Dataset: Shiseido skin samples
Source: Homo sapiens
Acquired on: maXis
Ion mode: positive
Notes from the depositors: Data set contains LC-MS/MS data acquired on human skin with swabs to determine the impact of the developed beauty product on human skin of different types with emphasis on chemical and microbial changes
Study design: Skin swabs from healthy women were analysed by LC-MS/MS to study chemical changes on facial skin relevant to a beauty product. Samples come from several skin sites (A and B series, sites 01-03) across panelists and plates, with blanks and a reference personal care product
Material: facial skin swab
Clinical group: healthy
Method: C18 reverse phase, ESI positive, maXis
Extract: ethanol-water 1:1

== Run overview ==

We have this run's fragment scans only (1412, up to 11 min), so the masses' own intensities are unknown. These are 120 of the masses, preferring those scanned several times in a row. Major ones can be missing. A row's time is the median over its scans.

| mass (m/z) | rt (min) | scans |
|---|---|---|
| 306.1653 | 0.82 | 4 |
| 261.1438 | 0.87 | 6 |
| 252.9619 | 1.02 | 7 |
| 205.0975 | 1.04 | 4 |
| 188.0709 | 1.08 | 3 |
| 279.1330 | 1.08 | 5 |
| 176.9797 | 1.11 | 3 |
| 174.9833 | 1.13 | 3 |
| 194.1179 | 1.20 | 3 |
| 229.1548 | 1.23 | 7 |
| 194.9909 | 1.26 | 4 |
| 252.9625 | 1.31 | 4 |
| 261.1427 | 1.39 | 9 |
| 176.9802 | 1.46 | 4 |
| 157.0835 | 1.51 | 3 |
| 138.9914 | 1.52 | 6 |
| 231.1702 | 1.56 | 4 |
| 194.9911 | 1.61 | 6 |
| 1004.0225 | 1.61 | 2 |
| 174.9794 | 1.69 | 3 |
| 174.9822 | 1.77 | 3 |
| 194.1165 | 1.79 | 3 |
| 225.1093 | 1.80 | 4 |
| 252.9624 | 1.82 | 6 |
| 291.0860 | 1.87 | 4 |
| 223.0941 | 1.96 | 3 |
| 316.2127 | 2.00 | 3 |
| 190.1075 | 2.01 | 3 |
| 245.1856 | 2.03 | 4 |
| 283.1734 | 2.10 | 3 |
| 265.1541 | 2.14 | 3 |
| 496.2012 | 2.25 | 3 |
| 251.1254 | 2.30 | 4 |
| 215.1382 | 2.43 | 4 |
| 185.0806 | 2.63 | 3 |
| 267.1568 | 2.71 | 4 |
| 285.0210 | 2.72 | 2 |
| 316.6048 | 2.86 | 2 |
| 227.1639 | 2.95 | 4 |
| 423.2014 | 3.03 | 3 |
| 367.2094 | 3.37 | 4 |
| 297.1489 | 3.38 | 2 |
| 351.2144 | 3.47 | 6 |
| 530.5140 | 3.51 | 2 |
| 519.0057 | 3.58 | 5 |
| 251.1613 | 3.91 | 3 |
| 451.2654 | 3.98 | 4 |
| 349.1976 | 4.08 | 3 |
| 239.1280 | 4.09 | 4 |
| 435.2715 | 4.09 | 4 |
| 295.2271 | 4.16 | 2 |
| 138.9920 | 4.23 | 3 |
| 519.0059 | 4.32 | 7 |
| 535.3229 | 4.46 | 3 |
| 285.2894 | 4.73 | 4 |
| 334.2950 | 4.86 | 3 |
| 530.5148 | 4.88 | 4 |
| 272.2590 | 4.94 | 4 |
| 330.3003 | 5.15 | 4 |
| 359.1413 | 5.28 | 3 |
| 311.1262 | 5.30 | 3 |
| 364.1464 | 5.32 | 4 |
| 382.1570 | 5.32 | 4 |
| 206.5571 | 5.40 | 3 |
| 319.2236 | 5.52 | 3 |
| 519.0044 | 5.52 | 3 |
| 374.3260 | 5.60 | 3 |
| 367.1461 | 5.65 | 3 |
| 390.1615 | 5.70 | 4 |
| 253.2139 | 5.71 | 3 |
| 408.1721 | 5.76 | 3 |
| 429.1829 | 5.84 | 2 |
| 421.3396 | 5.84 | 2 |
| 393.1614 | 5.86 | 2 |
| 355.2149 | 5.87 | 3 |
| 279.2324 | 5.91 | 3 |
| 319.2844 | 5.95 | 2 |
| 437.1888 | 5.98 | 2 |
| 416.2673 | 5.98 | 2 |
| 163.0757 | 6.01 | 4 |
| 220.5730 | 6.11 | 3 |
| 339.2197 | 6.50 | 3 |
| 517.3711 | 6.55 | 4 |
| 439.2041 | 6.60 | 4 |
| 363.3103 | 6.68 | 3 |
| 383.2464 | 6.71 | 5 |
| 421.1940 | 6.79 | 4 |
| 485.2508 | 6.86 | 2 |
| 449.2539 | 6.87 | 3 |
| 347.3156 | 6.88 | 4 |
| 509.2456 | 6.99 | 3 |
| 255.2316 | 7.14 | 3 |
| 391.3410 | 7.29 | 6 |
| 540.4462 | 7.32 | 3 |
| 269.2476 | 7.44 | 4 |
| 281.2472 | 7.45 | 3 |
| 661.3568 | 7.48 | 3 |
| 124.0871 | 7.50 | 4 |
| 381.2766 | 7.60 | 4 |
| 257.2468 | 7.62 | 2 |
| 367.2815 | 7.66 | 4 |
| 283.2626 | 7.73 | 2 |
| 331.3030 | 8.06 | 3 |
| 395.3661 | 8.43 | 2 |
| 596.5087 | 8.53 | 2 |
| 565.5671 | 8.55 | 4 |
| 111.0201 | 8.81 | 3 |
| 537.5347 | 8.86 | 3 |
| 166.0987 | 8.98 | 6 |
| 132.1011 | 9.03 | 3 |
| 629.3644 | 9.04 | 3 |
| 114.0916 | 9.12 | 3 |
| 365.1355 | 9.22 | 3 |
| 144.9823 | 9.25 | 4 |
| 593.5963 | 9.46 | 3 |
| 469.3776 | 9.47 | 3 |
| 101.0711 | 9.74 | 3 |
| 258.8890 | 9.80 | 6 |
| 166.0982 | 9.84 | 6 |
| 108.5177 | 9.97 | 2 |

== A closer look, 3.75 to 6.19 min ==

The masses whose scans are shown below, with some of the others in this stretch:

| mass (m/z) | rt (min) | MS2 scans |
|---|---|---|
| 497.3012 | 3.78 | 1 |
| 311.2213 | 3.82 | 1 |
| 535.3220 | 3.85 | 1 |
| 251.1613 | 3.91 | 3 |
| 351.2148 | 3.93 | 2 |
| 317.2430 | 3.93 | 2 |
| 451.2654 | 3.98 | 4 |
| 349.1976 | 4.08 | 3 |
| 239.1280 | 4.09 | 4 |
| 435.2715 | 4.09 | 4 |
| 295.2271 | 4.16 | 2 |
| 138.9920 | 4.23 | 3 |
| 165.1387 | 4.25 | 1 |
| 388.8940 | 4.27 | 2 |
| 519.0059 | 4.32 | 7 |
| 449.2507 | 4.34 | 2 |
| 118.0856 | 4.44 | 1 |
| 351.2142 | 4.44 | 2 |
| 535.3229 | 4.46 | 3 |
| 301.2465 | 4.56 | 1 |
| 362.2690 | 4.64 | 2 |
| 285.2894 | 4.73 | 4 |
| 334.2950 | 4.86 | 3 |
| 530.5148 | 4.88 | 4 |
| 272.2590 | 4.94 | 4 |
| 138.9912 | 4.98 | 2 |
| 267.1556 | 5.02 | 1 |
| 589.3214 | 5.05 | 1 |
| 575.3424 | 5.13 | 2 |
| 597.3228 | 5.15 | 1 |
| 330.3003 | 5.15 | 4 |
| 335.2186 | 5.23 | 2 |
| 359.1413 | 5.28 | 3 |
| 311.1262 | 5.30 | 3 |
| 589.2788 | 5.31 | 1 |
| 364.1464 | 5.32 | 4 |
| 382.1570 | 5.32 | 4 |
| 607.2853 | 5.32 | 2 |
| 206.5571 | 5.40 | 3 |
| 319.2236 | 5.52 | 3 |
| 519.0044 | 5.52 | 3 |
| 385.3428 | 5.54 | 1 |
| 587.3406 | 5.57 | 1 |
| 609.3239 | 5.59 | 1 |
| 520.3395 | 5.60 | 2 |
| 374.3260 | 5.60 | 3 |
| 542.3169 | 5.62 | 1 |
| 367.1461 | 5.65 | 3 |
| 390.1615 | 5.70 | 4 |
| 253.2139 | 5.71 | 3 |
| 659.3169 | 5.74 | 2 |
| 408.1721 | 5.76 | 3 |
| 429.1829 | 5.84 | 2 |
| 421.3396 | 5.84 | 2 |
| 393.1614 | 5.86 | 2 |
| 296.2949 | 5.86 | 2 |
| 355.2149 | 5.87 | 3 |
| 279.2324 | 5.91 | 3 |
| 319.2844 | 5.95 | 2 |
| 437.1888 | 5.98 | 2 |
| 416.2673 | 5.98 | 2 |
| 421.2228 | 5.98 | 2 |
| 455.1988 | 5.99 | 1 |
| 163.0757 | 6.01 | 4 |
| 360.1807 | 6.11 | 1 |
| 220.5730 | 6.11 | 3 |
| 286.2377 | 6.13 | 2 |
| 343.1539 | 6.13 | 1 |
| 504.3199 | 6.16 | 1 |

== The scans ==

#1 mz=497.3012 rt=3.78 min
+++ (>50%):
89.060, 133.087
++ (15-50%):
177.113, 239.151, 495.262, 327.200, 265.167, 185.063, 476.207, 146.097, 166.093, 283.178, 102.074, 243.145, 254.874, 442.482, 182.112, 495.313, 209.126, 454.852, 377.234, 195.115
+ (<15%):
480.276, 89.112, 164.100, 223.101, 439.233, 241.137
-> Neutral losses: NH3 to 480.276. By mass alone: 89.060 C4H9O2+.

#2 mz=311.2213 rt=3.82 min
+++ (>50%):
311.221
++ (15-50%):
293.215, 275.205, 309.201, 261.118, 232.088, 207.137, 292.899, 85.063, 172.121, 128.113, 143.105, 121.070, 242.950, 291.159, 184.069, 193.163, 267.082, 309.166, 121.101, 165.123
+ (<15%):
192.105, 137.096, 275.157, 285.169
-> Ion formula probably C18H31O4+. This scan alone may not settle the call. Some main peaks are unassigned, so the spectrum may be mixed.

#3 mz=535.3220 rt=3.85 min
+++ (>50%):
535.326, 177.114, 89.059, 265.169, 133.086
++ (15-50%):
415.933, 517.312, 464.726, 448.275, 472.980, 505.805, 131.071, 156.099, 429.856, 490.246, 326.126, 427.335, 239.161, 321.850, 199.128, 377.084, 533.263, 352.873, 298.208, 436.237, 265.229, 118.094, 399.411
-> Neutral losses: H2O to 517.312. By mass alone: 89.059 C4H9O2+.

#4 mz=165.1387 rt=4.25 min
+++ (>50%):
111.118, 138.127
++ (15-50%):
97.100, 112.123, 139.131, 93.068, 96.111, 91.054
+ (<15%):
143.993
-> Ion C10H17N2+, likely [M+H]+ of C10H16N2; structure open. This scan alone may not settle the call. Estimated probability 0.81.
Ranked candidates for C10H16N2 [M+H]+: 0.28 2,5-diisocyano-2,5-dimethylhexane, [C-]#[N+]C(C)(C)CCC(C)(C)[N+]#[C-]; 0.12 1,8-diisocyanooctane, [C-]#[N+]CCCCCCCC[N+]#[C-]; 0.09 2,2,5,5-tetramethylhexanedinitrile, CC(C)(C#N)CCC(C)(C)C#N; 0.04 2,5-diisocyano-2,4-dimethylhexane, [C-]#[N+]C(C)C(C)CC(C)(C)[N+]#[C-]; 0.47 something else
Annotated peaks: 91.054 = C7H7+ (loss of C3H10N2); 97.100 = C7H13+ (loss of C3H4N2); 111.118 = C8H15+ (loss of C2H2N2); 138.127 = C9H16N+ (loss of HCN)

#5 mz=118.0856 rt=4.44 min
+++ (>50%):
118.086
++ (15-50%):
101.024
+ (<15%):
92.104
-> Ion formula probably C5H12NO2+. This scan alone may not settle the call.

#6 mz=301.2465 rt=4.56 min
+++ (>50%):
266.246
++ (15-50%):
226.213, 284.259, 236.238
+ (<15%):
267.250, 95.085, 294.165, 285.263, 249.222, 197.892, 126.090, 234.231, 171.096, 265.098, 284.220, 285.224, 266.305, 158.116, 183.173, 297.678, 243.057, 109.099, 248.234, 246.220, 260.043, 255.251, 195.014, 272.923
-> Ion formula probably C16H33N2O3+. This scan alone may not settle the call. Some main peaks are unassigned, so the spectrum may be mixed.

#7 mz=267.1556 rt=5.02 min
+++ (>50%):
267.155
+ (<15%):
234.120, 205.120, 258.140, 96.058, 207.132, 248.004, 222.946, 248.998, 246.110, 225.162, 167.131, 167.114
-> Composition C13H24NaO4+; not identified further. Another ion of the same compound would help confirm this.

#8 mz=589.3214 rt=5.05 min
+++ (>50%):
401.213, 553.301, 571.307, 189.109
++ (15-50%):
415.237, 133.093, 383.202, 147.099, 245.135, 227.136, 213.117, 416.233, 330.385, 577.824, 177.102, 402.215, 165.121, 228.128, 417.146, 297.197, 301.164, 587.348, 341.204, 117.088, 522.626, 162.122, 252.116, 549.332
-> Neutral losses: H2O to 571.307, 2 H2O to 553.301.

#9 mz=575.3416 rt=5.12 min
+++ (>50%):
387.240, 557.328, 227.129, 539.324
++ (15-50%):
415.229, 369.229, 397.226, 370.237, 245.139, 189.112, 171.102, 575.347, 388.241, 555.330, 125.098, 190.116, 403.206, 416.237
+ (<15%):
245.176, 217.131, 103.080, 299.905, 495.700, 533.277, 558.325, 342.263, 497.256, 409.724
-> Ion C29H51O11+, likely [M+H]+ of C29H50O11; structure open. Estimated probability 0.88. Likely class: Glycerolipids.
Annotated peaks: 125.098 = C8H13O+; 171.102 = C9H15O3+; 189.112 = C9H17O4+; 227.129 = C12H19O4+; 245.139 = C12H21O5+; 245.176 = C13H25O4+; 369.229 = C20H33O6+; 387.240 = C20H35O7+; 397.226 = C21H33O7+; 415.229 = C21H35O8+; 539.324 = C29H47O9+ (loss of 2 H2O); 557.328 = C29H49O10+ (loss of H2O)

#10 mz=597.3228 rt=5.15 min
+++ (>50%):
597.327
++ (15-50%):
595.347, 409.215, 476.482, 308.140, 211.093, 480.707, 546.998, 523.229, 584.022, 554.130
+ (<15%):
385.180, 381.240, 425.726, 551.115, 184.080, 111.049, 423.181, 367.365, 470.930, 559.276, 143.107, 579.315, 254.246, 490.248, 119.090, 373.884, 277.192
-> Appears at about the same time as scan 9, and the two masses fit one molecule, C29H50O11, as [M+H]+ there and [M+Na]+ here. So this ion is probably C29H50NaO11+.

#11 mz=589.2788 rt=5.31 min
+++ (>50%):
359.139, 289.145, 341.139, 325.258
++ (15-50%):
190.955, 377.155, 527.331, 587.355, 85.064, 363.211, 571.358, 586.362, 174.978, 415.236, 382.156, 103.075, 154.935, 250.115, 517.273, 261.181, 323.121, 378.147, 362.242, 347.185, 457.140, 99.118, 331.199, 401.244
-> By mass alone: 99.118 C7H15+.

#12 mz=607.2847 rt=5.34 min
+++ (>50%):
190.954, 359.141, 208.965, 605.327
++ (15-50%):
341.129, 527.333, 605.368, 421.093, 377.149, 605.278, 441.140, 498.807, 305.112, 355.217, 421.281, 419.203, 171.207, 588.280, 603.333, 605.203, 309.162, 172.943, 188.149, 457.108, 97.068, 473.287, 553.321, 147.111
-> Unassigned.

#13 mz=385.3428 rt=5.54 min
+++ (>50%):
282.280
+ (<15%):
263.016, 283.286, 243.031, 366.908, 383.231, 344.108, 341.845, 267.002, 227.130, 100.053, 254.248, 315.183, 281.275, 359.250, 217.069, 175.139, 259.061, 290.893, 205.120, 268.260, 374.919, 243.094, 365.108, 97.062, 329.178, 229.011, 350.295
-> Ion formula probably C22H45N2O3+. Estimated probability 0.60.
Annotated peaks: 205.120 = C13H17O2+; 254.248 = C16H32NO+; 282.280 = C18H36NO+

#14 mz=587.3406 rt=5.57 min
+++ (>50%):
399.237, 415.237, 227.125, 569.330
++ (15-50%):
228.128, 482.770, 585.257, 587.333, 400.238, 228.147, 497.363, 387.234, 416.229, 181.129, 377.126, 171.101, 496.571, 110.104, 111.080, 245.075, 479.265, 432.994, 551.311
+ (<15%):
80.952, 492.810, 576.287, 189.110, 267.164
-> Ion formula probably C30H51O11+.
Annotated peaks: 111.080 = C7H11O+; 171.101 = C9H15O3+; 189.110 = C9H17O4+; 227.125 = C12H19O4+; 387.234 = C20H35O7+; 399.237 = C21H35O7+; 415.237 = C21H35O8+; 569.330 = C30H49O10+ (loss of H2O)

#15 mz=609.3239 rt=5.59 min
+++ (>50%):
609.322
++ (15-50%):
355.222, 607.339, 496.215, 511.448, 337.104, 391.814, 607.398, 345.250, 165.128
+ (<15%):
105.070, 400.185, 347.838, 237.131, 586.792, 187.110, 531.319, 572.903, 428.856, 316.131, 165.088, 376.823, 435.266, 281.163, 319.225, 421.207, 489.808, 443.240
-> Ion formula probably C30H50NaO11+. Another ion of the same compound would help confirm this.

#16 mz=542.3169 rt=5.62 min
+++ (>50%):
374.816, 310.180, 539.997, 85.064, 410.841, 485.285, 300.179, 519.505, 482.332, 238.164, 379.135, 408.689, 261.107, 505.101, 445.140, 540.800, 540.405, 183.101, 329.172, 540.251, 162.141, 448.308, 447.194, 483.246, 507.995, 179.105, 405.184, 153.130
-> Ion formula probably C26H50NNaO7P+. Another ion of the same compound would help confirm this.

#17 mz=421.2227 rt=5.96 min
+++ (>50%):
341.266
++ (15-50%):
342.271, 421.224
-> Likely 2-[2-(2-dodecoxyethoxy)ethoxy]ethyl hydrogen sulfate, CCCCCCCCCCCCOCCOCCOCCOS(=O)(=O)O or a close isomer (C18H38O7S, [M+Na]+). Estimated probability 0.73.
Annotated peaks: 341.266 = C18H38NaO4+ (loss of SO3); 421.224 = C18H38NaO7S+ (precursor)

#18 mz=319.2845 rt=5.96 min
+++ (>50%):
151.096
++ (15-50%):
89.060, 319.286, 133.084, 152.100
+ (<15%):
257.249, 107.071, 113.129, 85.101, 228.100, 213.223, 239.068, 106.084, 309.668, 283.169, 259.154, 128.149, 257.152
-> Tentatively Triethylene Glycol Monododecyl Ether, CCCCCCCCCCCCOCCOCCOCCO or a related isomer (C18H38O4, [M+H]+). Estimated probability 0.68.
Annotated peaks: 85.101 = C6H13+; 107.071 = C4H11O3+; 151.096 = C6H15O4+; 213.223 = C14H29O+; 257.249 = C16H33O2+ (loss of C2H6O2); 319.286 = C18H39O4+ (precursor)

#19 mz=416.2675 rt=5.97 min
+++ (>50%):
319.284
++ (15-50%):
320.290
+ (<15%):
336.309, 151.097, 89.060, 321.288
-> Comes out with scan 17, and the two masses fit one molecule, C18H38O7S, as [M+Na]+ there and [M+NH4]+ here. Tentatively 2-[2-(2-dodecoxyethoxy)ethoxy]ethyl hydrogen sulfate, CCCCCCCCCCCCOCCOCCOCCOS(=O)(=O)O or a related isomer (C18H38O7S, [M+NH4]+). Estimated probability 0.62.
Annotated peaks: 89.060 = C4H9O2+; 151.097 = C6H15O4+; 319.284 = C18H39O4+ (loss of H3NO3S)

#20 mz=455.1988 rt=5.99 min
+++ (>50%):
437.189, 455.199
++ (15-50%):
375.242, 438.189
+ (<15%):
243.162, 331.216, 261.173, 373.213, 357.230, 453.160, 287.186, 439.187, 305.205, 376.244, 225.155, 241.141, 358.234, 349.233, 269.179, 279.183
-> Tentative formulas, best first: C19H37O8P2+ 0.27. Neutral losses: H2O to 437.189, SO3 to 375.242.

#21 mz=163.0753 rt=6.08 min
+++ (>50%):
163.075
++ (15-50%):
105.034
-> Composition C10H11O2+; not identified further. This scan alone may not settle the call. Estimated probability 0.96.
Ranked candidates: 0.34 Allyl benzoate, C=CCOC(=O)c1ccccc1 as [M+H]+; 0.10 Benzoylacetone, CC(=O)CC(=O)c1ccccc1 as [M+H]+; 0.05 3-hydroxypropyl benzoate, O=C(OCCCO)c1ccccc1 as [M+H-H2O]+; 0.51 something else
Annotated peaks: 105.034 = C7H5O+ (loss of C3H6O); 163.075 = C10H11O2+ (precursor)

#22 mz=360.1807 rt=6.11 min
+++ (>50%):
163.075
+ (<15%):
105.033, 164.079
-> Tentatively Di(propylene glycol) dibenzoate, CC(COCC(C)OC(=O)c1ccccc1)OC(=O)c1ccccc1 (C20H22O5, [M+NH4]+). Estimated probability 0.63. Likely class: Benzene and substituted derivatives.
Ranked candidates for C20H22O5 [M+NH4]+: 0.63 Di(propylene glycol) dibenzoate, CC(COCC(C)OC(=O)c1ccccc1)OC(=O)c1ccccc1; 0.14 2-(2-benzoyloxypropoxy)propyl benzoate, CC(COC(=O)c1ccccc1)OCC(C)OC(=O)c1ccccc1; 0.06 2-(1-benzoyloxypropan-2-yloxy)propyl benzoate, CC(COC(=O)c1ccccc1)OC(C)COC(=O)c1ccccc1; 0.04 3-(3-benzoyloxypropoxy)propyl benzoate, O=C(OCCCOCCCOC(=O)c1ccccc1)c1ccccc1; 0.13 something else
Annotated peaks: 105.033 = C7H5O+; 163.075 = C10H11O2+

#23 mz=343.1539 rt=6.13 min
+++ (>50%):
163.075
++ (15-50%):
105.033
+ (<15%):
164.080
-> Elutes with scan 22, and together they fit one molecule, C20H22O5, as [M+NH4]+ there and [M+H]+ here. Tentatively Di(propylene glycol) dibenzoate, CC(COCC(C)OC(=O)c1ccccc1)OC(=O)c1ccccc1 (C20H22O5, [M+H]+). Estimated probability 0.61. Likely class: Benzene and substituted derivatives.
Ranked candidates for C20H22O5 [M+H]+: 0.61 Di(propylene glycol) dibenzoate, CC(COCC(C)OC(=O)c1ccccc1)OC(=O)c1ccccc1; 0.11 2-(2-benzoyloxypropoxy)propyl benzoate, CC(COC(=O)c1ccccc1)OCC(C)OC(=O)c1ccccc1; 0.10 3-(3-benzoyloxypropoxy)propyl benzoate, O=C(OCCCOCCCOC(=O)c1ccccc1)c1ccccc1; 0.09 2-(1-benzoyloxypropan-2-yloxy)propyl benzoate, CC(COC(=O)c1ccccc1)OC(C)COC(=O)c1ccccc1; 0.09 something else
Annotated peaks: 105.033 = C7H5O+; 163.075 = C10H11O2+

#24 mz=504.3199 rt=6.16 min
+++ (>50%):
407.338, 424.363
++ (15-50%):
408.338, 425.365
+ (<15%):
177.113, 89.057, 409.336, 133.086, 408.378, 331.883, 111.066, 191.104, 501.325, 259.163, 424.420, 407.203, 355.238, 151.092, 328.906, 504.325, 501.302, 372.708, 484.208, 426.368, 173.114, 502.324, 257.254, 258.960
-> Tentatively C12-alkyl-5-ethoxy-sulfate, CCCCCCCCCCCCOCCOCCOCCOCCOCCOS(=O)(=O)O or a related isomer (C22H46O9S, [M+NH4]+).

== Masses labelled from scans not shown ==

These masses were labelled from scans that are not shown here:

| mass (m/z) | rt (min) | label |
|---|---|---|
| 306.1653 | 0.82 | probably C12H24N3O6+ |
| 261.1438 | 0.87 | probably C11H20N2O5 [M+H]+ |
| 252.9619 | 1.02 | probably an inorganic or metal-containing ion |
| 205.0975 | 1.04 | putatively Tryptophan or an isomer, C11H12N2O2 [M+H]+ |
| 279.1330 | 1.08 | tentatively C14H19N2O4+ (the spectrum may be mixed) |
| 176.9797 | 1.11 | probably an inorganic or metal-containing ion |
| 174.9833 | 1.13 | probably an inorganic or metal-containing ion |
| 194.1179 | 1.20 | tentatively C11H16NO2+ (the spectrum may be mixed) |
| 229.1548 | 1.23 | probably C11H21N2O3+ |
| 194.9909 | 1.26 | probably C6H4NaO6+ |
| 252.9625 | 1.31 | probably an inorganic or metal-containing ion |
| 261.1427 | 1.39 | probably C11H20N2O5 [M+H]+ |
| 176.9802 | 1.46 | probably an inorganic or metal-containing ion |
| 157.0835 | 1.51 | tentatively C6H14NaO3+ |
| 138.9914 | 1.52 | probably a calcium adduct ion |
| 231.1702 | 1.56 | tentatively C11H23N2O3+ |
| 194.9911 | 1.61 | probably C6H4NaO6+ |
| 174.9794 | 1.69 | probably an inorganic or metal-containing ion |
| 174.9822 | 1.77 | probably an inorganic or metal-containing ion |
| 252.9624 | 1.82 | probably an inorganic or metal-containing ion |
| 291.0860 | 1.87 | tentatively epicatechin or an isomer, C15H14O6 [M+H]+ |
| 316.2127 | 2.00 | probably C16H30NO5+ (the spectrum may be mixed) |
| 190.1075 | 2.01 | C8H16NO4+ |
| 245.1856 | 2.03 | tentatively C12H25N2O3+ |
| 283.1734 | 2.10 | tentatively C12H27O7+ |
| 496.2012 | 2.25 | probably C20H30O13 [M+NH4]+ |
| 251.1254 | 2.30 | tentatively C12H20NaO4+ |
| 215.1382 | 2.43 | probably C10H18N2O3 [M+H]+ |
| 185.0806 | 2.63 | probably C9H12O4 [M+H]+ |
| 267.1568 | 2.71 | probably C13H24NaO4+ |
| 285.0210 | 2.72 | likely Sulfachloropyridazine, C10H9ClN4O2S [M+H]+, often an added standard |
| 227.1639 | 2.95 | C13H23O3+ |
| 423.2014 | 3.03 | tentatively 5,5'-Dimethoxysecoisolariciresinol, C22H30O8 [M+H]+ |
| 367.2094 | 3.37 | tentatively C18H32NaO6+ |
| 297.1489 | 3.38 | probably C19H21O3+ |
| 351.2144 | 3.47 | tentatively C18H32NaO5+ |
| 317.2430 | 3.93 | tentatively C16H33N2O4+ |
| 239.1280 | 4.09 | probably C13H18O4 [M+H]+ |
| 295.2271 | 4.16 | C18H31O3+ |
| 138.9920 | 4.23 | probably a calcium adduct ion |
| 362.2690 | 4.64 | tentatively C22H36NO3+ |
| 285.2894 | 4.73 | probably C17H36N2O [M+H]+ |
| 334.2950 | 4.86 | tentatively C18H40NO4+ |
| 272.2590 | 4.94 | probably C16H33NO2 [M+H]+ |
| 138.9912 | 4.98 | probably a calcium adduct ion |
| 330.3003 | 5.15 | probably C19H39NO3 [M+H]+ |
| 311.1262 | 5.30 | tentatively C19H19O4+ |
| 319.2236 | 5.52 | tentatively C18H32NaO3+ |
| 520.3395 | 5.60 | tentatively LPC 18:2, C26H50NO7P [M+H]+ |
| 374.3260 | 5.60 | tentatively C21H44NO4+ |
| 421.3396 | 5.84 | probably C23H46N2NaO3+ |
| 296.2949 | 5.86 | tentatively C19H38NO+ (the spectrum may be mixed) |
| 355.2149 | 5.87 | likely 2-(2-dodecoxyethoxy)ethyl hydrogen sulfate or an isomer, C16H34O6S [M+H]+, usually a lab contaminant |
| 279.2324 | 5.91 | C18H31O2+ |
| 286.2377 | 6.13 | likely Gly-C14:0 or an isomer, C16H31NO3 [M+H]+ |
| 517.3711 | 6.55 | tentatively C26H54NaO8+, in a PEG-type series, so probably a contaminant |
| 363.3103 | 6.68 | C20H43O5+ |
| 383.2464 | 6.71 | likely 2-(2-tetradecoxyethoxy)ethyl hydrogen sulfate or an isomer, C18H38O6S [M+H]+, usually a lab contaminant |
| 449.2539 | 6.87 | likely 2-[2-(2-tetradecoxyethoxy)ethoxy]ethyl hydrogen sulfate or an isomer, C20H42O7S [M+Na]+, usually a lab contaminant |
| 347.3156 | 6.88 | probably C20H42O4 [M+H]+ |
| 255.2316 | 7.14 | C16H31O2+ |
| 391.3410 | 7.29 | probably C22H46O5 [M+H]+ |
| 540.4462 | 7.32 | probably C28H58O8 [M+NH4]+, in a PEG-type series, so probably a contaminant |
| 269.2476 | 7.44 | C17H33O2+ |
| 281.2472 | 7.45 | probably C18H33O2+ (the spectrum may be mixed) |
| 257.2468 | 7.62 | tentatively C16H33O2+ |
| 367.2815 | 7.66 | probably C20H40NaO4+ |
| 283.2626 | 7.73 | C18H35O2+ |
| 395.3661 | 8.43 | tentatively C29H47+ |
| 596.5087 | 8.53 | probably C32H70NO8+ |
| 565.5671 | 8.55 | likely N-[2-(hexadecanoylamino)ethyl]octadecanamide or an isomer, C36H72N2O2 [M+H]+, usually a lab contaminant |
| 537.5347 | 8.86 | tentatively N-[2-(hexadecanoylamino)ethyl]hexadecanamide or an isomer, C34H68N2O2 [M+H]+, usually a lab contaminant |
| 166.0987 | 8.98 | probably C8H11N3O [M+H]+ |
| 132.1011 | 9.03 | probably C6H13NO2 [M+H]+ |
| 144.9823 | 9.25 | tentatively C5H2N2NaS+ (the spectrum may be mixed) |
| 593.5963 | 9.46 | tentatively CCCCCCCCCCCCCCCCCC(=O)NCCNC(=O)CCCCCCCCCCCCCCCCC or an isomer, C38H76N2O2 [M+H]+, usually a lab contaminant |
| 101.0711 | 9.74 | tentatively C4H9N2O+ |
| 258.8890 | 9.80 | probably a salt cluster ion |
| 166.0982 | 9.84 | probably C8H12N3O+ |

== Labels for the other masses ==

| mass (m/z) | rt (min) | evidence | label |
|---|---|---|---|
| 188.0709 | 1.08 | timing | probably [M+H-NH3]+ of the molecule that gives 205.0975 (putatively Tryptophan or an isomer) |
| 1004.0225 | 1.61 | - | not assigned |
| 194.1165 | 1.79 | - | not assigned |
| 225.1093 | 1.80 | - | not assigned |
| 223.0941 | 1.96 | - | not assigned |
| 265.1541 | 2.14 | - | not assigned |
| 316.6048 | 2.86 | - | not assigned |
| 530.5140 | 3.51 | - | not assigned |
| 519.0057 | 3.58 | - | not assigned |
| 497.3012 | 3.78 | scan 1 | not assigned |
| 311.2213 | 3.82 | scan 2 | tentatively C18H31O4+ (the spectrum may be mixed) |
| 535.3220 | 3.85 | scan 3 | not assigned |
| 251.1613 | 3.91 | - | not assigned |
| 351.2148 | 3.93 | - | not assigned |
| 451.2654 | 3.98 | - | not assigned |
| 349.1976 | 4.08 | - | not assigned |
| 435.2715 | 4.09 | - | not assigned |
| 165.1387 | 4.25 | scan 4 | probably C10H16N2 [M+H]+ |
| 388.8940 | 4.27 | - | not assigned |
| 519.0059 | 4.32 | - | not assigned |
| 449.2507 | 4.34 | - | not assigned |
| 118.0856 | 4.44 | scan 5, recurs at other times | tentatively C5H12NO2+ (perhaps background, or a peak's tail) |
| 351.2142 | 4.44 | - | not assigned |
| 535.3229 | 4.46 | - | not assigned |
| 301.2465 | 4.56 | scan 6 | tentatively C16H33N2O3+ (the spectrum may be mixed) |
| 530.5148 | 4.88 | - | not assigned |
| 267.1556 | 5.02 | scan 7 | probably C13H24NaO4+ |
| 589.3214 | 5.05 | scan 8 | not assigned |
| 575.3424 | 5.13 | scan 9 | probably C29H50O11 [M+H]+ |
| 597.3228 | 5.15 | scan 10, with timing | probably [M+Na]+ of the molecule that gives 575.3424 (C29H50O11) |
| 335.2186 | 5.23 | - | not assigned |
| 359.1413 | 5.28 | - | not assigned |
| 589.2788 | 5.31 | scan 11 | not assigned |
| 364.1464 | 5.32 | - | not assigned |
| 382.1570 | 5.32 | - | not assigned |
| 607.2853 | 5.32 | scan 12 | not assigned |
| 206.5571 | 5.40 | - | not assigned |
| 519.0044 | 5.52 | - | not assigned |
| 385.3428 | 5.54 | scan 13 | tentatively C22H45N2O3+ |
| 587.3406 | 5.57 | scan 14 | tentatively C30H51O11+ |
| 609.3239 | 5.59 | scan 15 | tentatively C30H50NaO11+ |
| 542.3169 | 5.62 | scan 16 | tentatively C26H50NNaO7P+ |
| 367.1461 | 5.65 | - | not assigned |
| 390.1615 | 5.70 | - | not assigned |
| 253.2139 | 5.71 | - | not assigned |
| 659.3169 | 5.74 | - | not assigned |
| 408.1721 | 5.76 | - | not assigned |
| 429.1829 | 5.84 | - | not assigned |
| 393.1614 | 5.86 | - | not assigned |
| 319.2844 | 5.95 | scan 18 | tentatively Triethylene Glycol Monododecyl Ether or an isomer, C18H38O4 [M+H]+, usually a lab contaminant |
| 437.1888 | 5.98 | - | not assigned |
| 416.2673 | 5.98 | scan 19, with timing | probably [M+NH4]+ of the molecule that gives 421.2228 (C18H38O7S), usually a lab contaminant |
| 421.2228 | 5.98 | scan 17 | likely 2-[2-(2-dodecoxyethoxy)ethoxy]ethyl hydrogen sulfate or an isomer, C18H38O7S [M+Na]+, usually a lab contaminant |
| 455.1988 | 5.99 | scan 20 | not assigned |
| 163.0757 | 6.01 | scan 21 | probably C10H11O2+ |
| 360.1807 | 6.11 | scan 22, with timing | probably [M+NH4]+ of the molecule that gives 343.1539 (tentatively Di(propylene glycol) dibenzoate), usually a lab contaminant |
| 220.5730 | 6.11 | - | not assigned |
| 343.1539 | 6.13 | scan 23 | tentatively Di(propylene glycol) dibenzoate, C20H22O5 [M+H]+, usually a lab contaminant |
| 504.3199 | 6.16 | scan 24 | tentatively C12-alkyl-5-ethoxy-sulfate or an isomer, C22H46O9S [M+NH4]+, usually a lab contaminant |
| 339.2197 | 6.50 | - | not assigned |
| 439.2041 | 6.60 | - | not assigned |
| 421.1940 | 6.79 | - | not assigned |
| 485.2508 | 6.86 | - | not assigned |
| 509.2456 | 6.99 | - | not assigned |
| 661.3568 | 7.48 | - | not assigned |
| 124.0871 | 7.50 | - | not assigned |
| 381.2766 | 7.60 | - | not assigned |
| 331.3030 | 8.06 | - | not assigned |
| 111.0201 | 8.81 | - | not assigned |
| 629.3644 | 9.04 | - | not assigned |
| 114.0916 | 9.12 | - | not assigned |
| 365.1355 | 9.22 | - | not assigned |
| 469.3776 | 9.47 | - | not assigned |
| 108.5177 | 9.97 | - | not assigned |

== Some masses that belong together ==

- At 1.04 min, 2 masses probably come from one molecule, putatively Tryptophan or an isomer (C11H12N2O2): 205.0975 [M+H]+ and 188.0709 [M+H-NH3]+.
- At 5.13 min, 2 masses probably come from one molecule, C29H50O11: 575.3424 [M+H]+ and 597.3228 [M+Na]+.
- At 5.98 min, 2 masses probably come from one molecule, likely 2-[2-(2-dodecoxyethoxy)ethoxy]ethyl hydrogen sulfate or an isomer (C18H38O7S), usually a lab contaminant: 421.2228 [M+Na]+ and 416.2673 [M+NH4]+.
- At 6.13 min, 2 masses probably come from one molecule, tentatively Di(propylene glycol) dibenzoate (C20H22O5), usually a lab contaminant: 343.1539 [M+H]+ and 360.1807 [M+NH4]+.